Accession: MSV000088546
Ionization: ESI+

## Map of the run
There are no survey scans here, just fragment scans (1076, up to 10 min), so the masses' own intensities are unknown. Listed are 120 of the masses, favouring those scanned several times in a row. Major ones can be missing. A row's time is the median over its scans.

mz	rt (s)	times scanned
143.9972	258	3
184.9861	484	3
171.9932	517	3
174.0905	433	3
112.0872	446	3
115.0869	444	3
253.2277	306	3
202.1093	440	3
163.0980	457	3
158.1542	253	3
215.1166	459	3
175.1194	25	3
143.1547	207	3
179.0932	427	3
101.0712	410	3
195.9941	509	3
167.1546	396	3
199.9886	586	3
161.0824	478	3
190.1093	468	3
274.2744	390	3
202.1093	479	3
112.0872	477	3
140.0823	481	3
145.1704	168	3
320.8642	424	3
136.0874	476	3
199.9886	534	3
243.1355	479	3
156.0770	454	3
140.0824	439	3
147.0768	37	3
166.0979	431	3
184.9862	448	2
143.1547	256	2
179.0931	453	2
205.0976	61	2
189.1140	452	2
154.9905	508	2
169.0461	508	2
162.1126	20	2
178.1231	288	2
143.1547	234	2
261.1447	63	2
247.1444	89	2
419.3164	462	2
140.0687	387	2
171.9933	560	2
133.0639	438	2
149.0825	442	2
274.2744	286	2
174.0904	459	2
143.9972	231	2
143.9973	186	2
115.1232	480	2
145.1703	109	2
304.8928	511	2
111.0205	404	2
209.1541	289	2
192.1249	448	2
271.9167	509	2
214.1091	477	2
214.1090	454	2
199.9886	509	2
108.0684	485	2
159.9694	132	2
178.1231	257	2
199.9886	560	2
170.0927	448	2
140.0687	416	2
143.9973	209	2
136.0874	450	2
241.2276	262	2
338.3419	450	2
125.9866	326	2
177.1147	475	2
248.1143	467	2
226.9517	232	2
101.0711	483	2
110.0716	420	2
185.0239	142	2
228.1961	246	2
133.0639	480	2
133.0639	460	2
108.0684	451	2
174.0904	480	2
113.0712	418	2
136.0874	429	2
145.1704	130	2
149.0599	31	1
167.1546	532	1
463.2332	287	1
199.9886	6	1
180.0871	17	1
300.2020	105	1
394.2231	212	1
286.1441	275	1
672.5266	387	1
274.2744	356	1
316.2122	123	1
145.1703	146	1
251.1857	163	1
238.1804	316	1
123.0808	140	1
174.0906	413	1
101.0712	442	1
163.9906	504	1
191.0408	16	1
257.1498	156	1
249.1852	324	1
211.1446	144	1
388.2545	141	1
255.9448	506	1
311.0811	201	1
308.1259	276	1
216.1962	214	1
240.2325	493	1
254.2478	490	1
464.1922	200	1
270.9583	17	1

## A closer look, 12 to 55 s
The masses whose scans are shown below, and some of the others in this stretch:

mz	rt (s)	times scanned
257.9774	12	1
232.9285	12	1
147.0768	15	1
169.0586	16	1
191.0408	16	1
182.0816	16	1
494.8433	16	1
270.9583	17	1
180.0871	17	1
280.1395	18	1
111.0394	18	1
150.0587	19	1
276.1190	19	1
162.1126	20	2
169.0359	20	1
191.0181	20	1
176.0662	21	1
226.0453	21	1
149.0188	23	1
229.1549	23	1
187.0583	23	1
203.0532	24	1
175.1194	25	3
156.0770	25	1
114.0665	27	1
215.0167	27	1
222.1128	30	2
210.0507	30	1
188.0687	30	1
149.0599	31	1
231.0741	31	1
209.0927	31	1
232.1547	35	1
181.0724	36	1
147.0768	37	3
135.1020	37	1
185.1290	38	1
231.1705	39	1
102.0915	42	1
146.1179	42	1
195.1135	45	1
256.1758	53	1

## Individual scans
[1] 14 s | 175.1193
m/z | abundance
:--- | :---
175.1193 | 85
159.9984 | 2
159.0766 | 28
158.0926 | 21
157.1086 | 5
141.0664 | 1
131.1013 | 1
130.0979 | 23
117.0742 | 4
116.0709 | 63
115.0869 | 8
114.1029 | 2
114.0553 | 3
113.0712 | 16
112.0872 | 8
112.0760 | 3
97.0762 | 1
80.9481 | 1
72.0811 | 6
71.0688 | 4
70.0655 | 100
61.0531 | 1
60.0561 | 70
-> Arginine, C6H14N4O2, [M+H]+, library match (level 2). SMILES C(CNC(=N)N)CC(N)C(=O)O. Compound class: Carboxylic acids and derivatives.
Annotated peaks: 70.0655 C4H8N+ (loss of C2H7N3O2); 72.0811 C4H10N+ (loss of C2H5N3O2); 112.0872 C5H10N3+ (loss of CH5NO2); 113.0712 C5H9N2O+ (loss of CH6N2O); 114.1029 C5H12N3+ (loss of CH3NO2); 115.0869 C5H11N2O+ (loss of CH4N2O); 116.0709 C5H10NO2+ (loss of CH5N3); 130.0979 C5H12N3O+ (loss of CH3NO); 157.1086 C6H13N4O+ (loss of H2O); 158.0926 C6H12N3O2+ (loss of NH3); 175.1193 C6H15N4O2+ precursor

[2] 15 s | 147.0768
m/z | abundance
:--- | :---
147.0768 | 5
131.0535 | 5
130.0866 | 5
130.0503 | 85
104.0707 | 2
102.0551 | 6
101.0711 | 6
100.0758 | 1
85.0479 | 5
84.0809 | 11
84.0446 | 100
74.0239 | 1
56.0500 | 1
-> Neutral formula C5H10N2O3 ([M+H]+); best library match Glutamine, SMILES NC(=O)CCC(N)C(=O)O.
Annotated peaks: 56.0500 C3H6N+ (loss of C2H5NO3); 84.0446 C4H6NO+ (loss of CH5NO2); 101.0711 C4H9N2O+ (loss of CH2O2); 102.0551 C4H8NO2+ (loss of CH3NO); 130.0503 C5H8NO3+ (loss of NH3); 147.0768 C5H11N2O3+ precursor

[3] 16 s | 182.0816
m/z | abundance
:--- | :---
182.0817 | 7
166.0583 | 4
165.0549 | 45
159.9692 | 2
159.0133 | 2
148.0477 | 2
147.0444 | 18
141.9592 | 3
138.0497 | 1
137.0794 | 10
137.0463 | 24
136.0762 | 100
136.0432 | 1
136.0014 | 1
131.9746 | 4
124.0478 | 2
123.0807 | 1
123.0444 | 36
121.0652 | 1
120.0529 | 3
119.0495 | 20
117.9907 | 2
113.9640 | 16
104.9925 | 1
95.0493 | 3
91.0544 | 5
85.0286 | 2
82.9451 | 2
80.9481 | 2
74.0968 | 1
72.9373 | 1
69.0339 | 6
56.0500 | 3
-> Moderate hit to Tyrosine, NC(Cc1ccc(O)cc1)C(=O)O; C9H11NO3 as [M+H]+. The formula is firmer than the structure. Belongs to Organic acids and derivatives / Carboxylic acids and derivatives.
Annotated peaks: 91.0544 C7H7+ (loss of C2H5NO3); 95.0493 C6H7O+ (loss of C3H5NO2); 119.0495 C8H7O+ (loss of CH5NO2); 121.0652 C8H9O+ (loss of CH3NO2); 123.0444 C7H7O2+ (loss of C2H5NO); 136.0762 C8H10NO+ (loss of CH2O2); 147.0444 C9H7O2+ (loss of H2O + NH3); 165.0549 C9H9O3+ (loss of NH3); 182.0817 C9H12NO3+ precursor

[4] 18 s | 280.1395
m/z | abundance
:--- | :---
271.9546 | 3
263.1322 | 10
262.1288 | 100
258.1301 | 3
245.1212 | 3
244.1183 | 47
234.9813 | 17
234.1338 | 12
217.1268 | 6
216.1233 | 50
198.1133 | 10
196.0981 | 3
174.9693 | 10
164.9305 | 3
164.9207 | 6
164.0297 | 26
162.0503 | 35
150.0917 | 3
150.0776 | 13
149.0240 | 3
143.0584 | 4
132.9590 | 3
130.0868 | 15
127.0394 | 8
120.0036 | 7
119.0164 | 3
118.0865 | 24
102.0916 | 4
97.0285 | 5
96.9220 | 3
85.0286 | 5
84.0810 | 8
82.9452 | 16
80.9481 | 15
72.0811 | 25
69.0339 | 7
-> Likely formula C11H21NO7 ([M+H]+, ion C11H22NO7+). Likely class: Carboxylic acids and derivatives.
Annotated peaks: 69.0339 C4H5O+; 72.0811 C4H10N+; 84.0810 C5H10N+ (loss of C6H12O7); 85.0286 C4H5O2+ (loss of C7H17NO5); 97.0285 C5H5O2+; 102.0916 C5H12NO+ (loss of C6H10O6); 118.0865 C5H12NO2+ (loss of C6H10O5); 127.0394 C6H7O3+; 130.0868 C6H12NO2+ (loss of C5H10O5); 198.1133 C10H16NO3+; 216.1233 C10H18NO4+ (loss of CH2O2 + H2O); 234.1338 C10H20NO5+ (loss of CH2O2); 244.1183 C11H18NO5+ (loss of 2 H2O); 262.1288 C11H20NO6+ (loss of H2O)
Possible structures for C11H21NO7 [M+H]+ (probability): N-(1-Deoxy-1-fructosyl)valine, CC(C)C(NCC1(O)OC(CO)C(O)C1O)C(=O)O (15%); CC(C)C(NCC(=O)C(O)C(O)C(O)CO)C(=O)O (8%); N-(1-deoxy-fructopyranos-1-yl)-valine betaine, CC(C)C(NCC1(O)OCC(O)C(O)C1O)C(=O)O (7%); something else (70%)

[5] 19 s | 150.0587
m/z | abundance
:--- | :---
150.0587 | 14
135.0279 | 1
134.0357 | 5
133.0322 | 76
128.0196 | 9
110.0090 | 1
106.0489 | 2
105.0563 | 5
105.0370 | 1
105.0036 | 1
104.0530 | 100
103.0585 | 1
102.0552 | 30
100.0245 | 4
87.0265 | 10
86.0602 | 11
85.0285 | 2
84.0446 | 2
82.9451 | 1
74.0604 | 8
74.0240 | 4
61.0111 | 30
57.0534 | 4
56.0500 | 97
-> Neutral formula C5H11NO2S ([M+H]+); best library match Methionine, SMILES CSCCC(N)C(=O)O. Compound class: Carboxylic acids and derivatives.
Annotated peaks: 56.0500 C3H6N+ (loss of C2H6O2S); 61.0111 C2H5S+ (loss of C3H7NO2); 74.0240 C2H4NO2+ (loss of C3H8S); 74.0604 C3H8NO+ (loss of C2H4OS); 84.0446 C4H6NO+; 85.0285 C4H5O2+; 87.0265 C4H7S+ (loss of CH5NO2); 102.0552 C4H8NO2+ (loss of CH4S); 104.0530 C4H10NS+ (loss of CH2O2); 105.0370 C4H9OS+ (loss of CH3NO); 133.0322 C5H9O2S+ (loss of NH3); 150.0587 C5H12NO2S+ precursor

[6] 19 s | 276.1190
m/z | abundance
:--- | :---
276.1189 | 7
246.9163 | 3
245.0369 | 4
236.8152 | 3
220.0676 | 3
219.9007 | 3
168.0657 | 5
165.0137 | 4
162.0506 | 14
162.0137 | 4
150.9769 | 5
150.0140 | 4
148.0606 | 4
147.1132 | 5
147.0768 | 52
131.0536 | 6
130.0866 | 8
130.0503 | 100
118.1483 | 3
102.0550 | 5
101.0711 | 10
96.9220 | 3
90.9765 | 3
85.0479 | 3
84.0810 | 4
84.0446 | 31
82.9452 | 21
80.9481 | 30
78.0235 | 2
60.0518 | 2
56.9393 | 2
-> Composition C10H18N3O6+; not identified further. Likely class: Carboxylic acids and derivatives.
Annotated peaks: 84.0446 C4H6NO+ (loss of C6H12N2O5); 84.0810 C5H10N+ (loss of C5H8N2O6); 101.0711 C4H9N2O+ (loss of C6H9NO5); 102.0550 C4H8NO2+ (loss of C6H10N2O4); 130.0503 C5H8NO3+ (loss of C5H10N2O3); 130.0866 C6H12NO2+ (loss of C4H6N2O4); 147.0768 C5H11N2O3+ (loss of C5H7NO3); 147.1132 C6H15N2O2+ (loss of C4H3NO4); 148.0606 C5H10NO4+ (loss of C5H8N2O2); 162.0506 C4H8N3O4+ (loss of C6H10O2); 165.0137 C3H5N2O6+ (loss of C7H13N); 168.0657 C8H10NO3+ (loss of C2H8N2O3); 276.1189 C10H18N3O6+ precursor

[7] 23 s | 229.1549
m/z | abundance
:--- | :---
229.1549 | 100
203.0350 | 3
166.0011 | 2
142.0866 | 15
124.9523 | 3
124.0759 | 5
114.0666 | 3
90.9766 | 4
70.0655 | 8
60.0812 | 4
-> Composition C11H21N2O3+; not identified further. Likely class: Carboxylic acids and derivatives.
Annotated peaks: 60.0812 C3H10N+ (loss of C8H11NO3); 70.0655 C4H8N+ (loss of C7H13NO3); 124.0759 C7H10NO+ (loss of C4H11NO2); 142.0866 C7H12NO2+ (loss of C4H9NO); 229.1549 C11H21N2O3+ precursor

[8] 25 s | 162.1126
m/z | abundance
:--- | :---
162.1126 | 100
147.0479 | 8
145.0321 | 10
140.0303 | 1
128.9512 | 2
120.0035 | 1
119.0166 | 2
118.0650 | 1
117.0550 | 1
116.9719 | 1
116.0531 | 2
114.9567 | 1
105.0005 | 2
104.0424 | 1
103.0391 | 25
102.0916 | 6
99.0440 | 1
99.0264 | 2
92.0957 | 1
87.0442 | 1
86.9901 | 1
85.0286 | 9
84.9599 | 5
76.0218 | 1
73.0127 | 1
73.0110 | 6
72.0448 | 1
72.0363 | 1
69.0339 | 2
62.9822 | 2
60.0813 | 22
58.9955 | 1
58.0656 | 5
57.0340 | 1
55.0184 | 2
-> Composition C7H16NO3+; not identified further.
Annotated peaks: 55.0184 C3H3O+; 58.0656 C3H8N+ (loss of C4H8O3); 60.0813 C3H10N+ (loss of C4H6O3); 69.0339 C4H5O+; 85.0286 C4H5O2+; 87.0442 C4H7O2+ (loss of C3H9NO); 102.0916 C5H12NO+ (loss of C2H4O2); 103.0391 C4H7O3+ (loss of C3H9N); 117.0550 C5H9O3+ (loss of C2H7N); 162.1126 C7H16NO3+ precursor

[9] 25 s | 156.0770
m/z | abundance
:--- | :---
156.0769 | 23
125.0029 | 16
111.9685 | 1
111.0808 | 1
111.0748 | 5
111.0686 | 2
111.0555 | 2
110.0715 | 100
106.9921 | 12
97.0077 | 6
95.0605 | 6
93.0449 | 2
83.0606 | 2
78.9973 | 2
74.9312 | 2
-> [M+H]+ of C6H9N3O2: histidine, NC(Cc1c[nH]cn1)C(=O)O. Likely class: Carboxylic acids and derivatives.
Annotated peaks: 95.0605 C5H7N2+ (loss of CH3NO2); 110.0715 C5H8N3+ histidine immonium; 156.0769 C6H10N3O2+ precursor
Possible structures for C6H9N3O2 [M+H]+ (probability): histidine, NC(Cc1c[nH]cn1)C(=O)O (94%); something else (6%)

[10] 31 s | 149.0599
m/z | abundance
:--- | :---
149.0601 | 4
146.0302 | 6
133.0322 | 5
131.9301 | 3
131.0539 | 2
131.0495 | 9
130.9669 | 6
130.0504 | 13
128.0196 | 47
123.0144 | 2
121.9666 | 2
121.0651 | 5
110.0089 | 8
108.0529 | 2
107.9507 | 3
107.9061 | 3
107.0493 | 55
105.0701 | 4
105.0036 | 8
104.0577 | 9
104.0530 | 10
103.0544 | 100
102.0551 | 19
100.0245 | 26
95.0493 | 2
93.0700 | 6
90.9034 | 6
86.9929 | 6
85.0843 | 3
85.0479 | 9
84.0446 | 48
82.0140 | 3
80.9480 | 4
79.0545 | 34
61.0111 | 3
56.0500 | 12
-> Likely formula C9H8O2 ([M+H]+, ion C9H9O2+).
Annotated peaks: 79.0545 C6H7+ (loss of C3H2O2); 93.0700 C7H9+ (loss of C2O2); 103.0544 C8H7+ (loss of CH2O2); 107.0493 C7H7O+ (loss of C2H2O); 121.0651 C8H9O+ (loss of CO); 131.0495 C9H7O+ (loss of H2O); 149.0601 C9H9O2+ precursor

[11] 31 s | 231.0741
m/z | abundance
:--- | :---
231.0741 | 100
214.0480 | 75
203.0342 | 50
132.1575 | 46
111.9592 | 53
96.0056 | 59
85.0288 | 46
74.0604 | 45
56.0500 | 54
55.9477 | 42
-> Likely formula C10H12N2O3 ([M+Na]+, ion C10H12N2NaO3+).
Annotated peaks: 56.0500 C3H6N+ (loss of C7H6NNaO3); 74.0604 C3H8NO+ (loss of C7H4NNaO2); 85.0288 C4H5O2+ (loss of C6H7N2NaO); 96.0056 C2H3NNaO2+ (loss of C8H9NO); 214.0480 C10H9NNaO3+ (loss of NH3); 231.0741 C10H12N2NaO3+ precursor
Possible structures for C10H12N2O3 [M+Na]+ (probability): Kynurenine, Nc1ccccc1C(=O)CC(N)C(=O)O (49%); something else (51%)

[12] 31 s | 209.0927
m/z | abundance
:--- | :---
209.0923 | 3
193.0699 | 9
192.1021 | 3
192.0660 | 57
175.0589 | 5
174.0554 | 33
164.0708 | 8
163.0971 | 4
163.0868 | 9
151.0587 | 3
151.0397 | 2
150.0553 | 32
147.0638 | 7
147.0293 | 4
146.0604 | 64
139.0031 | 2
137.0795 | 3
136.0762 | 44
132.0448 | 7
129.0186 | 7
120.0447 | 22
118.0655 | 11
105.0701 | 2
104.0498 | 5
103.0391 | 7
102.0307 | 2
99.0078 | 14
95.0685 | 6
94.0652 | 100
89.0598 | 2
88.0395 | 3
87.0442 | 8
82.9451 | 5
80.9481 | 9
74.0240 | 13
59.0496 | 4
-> Elutes with scan 11, and the two masses fit one molecule, C10H12N2O3, as [M+Na]+ there and [M+H]+ here. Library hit: Kynurenine; C10H12N2O3; [M+H]+; Nc1ccccc1C(=O)CC(N)C(=O)O. (Organic oxygen compounds > Organooxygen compounds).
Annotated peaks: 74.0240 C2H4NO2+ (loss of C8H9NO); 88.0395 C3H6NO2+ (loss of C7H7NO); 94.0652 C6H8N+ (loss of C4H5NO3); 99.0078 C4H3O3+ (loss of C6H10N2); 104.0498 C7H6N+ (loss of C3H7NO3); 118.0655 C8H8N+ (loss of C2H5NO3); 120.0447 C7H6NO+ (loss of C3H7NO2); 132.0448 C8H6NO+ (loss of C2H7NO2); 136.0762 C8H10NO+ (loss of C2H3NO2); 146.0604 C9H8NO+ (loss of CH5NO2); 150.0553 C8H8NO2+ (loss of C2H5NO); 163.0868 C9H11N2O+ (loss of CH2O2); 164.0708 C9H10NO2+ (loss of CH3NO); 174.0554 C10H8NO2+ (loss of H2O + NH3); 192.0660 C10H10NO3+ (loss of NH3); 209.0923 C10H13N2O3+ precursor

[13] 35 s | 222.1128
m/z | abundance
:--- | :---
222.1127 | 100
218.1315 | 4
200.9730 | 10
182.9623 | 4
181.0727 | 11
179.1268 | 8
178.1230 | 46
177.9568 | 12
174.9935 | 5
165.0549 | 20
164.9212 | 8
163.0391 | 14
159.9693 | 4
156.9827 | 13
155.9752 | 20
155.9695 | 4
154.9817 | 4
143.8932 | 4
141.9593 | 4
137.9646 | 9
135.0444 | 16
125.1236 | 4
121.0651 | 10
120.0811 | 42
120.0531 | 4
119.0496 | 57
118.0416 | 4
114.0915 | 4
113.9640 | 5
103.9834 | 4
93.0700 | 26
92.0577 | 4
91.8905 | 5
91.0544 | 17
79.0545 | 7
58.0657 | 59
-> Composition C12H16NO3+; not identified further.
Annotated peaks: 58.0657 C3H8N+ (loss of C9H8O3); 79.0545 C6H7+ (loss of C6H9NO3); 91.0544 C7H7+ (loss of C5H9NO3); 93.0700 C7H9+ (loss of C5H7NO3); 114.0915 C6H12NO+ (loss of C6H4O2); 119.0496 C8H7O+ (loss of C4H9NO2); 120.0811 C8H10N+ (loss of C4H6O3); 121.0651 C8H9O+ (loss of C4H7NO2); 135.0444 C8H7O2+ (loss of C4H9NO); 163.0391 C9H7O3+ (loss of C3H9N); 165.0549 C9H9O3+ (loss of C3H7N); 178.1230 C11H16NO+ (loss of CO2); 222.1127 C12H16NO3+ precursor

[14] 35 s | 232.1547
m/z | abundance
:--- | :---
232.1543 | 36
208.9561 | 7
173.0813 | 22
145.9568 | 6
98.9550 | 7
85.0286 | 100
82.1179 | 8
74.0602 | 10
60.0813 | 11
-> [M+H]+ of CAR 4:0, C11H21NO4 (rule-based lipid annotation). The spectrum gives chain length, not branching or attachment site.
Annotated peaks: 60.0813 C3H10N+ (loss of C8H12O4); 74.0602 C3H8NO+ (loss of C8H14O3); 85.0286 C4H5O2+ (loss of C7H17NO2); 173.0813 C8H13O4+ (loss of C3H9N); 232.1543 C11H22NO4+ precursor

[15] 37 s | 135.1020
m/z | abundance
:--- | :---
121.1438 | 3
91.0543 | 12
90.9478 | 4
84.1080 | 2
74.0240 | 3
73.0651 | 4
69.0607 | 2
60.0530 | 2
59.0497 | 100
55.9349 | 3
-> Likely formula C6H14O3 ([M+H]+, ion C6H15O3+).
Annotated peaks: 59.0497 C3H7O+ (loss of C3H8O2); 73.0651 C4H9O+ (loss of C2H6O2)
Possible structures for C6H14O3 [M+H]+ (probability): Diglyme, COCCOCCOC (44%); poly(propylene glycol) macromolecule, CC(O)COC(C)CO (4%); something else (52%)

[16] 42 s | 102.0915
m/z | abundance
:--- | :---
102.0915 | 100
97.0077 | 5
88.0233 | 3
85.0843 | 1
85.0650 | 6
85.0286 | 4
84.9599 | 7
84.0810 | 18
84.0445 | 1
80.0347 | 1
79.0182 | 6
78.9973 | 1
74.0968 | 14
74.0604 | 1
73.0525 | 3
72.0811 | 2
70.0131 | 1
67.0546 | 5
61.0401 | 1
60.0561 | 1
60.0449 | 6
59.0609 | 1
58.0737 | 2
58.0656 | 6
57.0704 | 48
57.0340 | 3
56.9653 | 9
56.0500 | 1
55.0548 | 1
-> Composition C5H12NO+; not identified further.
Annotated peaks: 57.0340 C3H5O+ (loss of C2H7N); 57.0704 C4H9+ (loss of CH3NO); 58.0656 C3H8N+ (loss of C2H4O); 60.0449 C2H6NO+ (loss of C3H6); 67.0546 C5H7+ (loss of H2O + NH3); 74.0968 C4H12N+ (loss of CO); 84.0810 C5H10N+ (loss of H2O); 85.0650 C5H9O+ (loss of NH3); 102.0915 C5H12NO+ precursor

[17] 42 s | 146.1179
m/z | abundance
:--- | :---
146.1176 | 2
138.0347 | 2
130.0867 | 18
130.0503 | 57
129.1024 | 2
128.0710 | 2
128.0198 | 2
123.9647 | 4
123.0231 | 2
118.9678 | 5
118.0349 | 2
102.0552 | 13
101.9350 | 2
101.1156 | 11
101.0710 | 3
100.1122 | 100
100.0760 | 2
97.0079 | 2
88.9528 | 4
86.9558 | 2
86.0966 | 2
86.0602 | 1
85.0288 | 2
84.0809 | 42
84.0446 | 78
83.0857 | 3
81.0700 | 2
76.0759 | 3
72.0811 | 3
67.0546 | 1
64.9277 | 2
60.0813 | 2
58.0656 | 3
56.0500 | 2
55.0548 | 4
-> Composition C7H16NO2+; not identified further. Likely class: Carboxylic acids and derivatives.
Annotated peaks: 84.0446 C4H6NO+; 84.0809 C5H10N+ (loss of C2H6O2); 100.1122 C6H14N+ (loss of CH2O2); 102.0552 C4H8NO2+ (loss of C3H8); 130.0867 C6H12NO2+ (loss of CH4); 146.1176 C7H16NO2+ precursor

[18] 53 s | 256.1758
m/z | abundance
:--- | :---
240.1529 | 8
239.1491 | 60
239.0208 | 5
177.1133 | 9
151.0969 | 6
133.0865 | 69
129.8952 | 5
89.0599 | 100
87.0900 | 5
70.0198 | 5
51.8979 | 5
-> [M+NH4]+ of C10H22O6: pentaethylene glycol, OCCOCCOCCOCCOCCO. Likely class: Organooxygen compounds.
Annotated peaks: 89.0599 C4H9O2+; 133.0865 C6H13O3+; 151.0969 C6H15O4+ (loss of C4H11NO2); 177.1133 C8H17O4+; 239.1491 C10H23O6+ (loss of NH3)
Possible structures for C10H22O6 [M+NH4]+ (probability): pentaethylene glycol, OCCOCCOCCOCCOCCO (90%); something else (10%)

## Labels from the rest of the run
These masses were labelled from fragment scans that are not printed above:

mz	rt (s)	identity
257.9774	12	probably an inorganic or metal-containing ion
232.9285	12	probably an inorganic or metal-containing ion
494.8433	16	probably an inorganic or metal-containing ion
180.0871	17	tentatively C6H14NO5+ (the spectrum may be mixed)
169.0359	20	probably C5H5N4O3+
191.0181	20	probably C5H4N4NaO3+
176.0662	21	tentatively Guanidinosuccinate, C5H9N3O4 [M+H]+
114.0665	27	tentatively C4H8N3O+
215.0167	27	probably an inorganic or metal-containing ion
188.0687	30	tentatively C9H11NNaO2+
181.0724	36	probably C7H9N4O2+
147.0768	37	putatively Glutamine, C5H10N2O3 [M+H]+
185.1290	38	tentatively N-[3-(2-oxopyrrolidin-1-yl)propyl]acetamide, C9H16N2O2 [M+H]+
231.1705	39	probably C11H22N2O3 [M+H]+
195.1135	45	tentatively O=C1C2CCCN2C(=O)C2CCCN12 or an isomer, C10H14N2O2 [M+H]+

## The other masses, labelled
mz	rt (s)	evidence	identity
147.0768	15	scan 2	putatively Glutamine, C5H10N2O3 [M+H]+
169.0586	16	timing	probably [M+Na]+ of the molecule that gives 147.0768 (putatively Glutamine)
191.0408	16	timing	probably [M+2Na-H]+ of the molecule that gives 147.0768 (putatively Glutamine)
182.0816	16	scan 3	tentatively Tyrosine or an isomer, C9H11NO3 [M+H]+
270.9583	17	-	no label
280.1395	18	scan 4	probably C11H21NO7 [M+H]+
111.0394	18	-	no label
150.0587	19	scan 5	putatively Methionine, C5H11NO2S [M+H]+
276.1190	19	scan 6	C10H18N3O6+
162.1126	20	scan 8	C7H16NO3+
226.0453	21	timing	probably [M+2Na-H]+ of the molecule that gives 182.0816 (tentatively Tyrosine or an isomer)
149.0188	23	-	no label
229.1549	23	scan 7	C11H21N2O3+
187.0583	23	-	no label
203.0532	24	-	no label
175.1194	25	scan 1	putatively Arginine, C6H14N4O2 [M+H]+
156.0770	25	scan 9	histidine, C6H9N3O2 [M+H]+
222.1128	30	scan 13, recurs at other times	C12H16NO3+ (perhaps background, or a peak's tail)
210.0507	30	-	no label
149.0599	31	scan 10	probably C9H8O2 [M+H]+
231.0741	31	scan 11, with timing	probably [M+Na]+ of the molecule that gives 209.0927 (putatively Kynurenine)
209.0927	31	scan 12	putatively Kynurenine, C10H12N2O3 [M+H]+
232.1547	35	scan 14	CAR 4:0, C11H21NO4 [M+H]+
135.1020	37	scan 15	probably C6H14O3 [M+H]+
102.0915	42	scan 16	C5H12NO+
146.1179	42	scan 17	C7H16NO2+
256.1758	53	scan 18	pentaethylene glycol, C10H22O6 [M+NH4]+, usually a lab contaminant

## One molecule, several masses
- At 15 s, 3 masses probably come from one molecule, putatively Glutamine (C5H10N2O3): 147.0768 [M+H]+, 169.0586 [M+Na]+ and 191.0408 [M+2Na-H]+.
- At 16 s, 2 masses probably come from one molecule, tentatively Tyrosine or an isomer (C9H11NO3): 182.0816 [M+H]+ and 226.0453 [M+2Na-H]+.
- At 31 s, 2 masses probably come from one molecule, putatively Kynurenine (C10H12N2O3): 209.0927 [M+H]+ and 231.0741 [M+Na]+.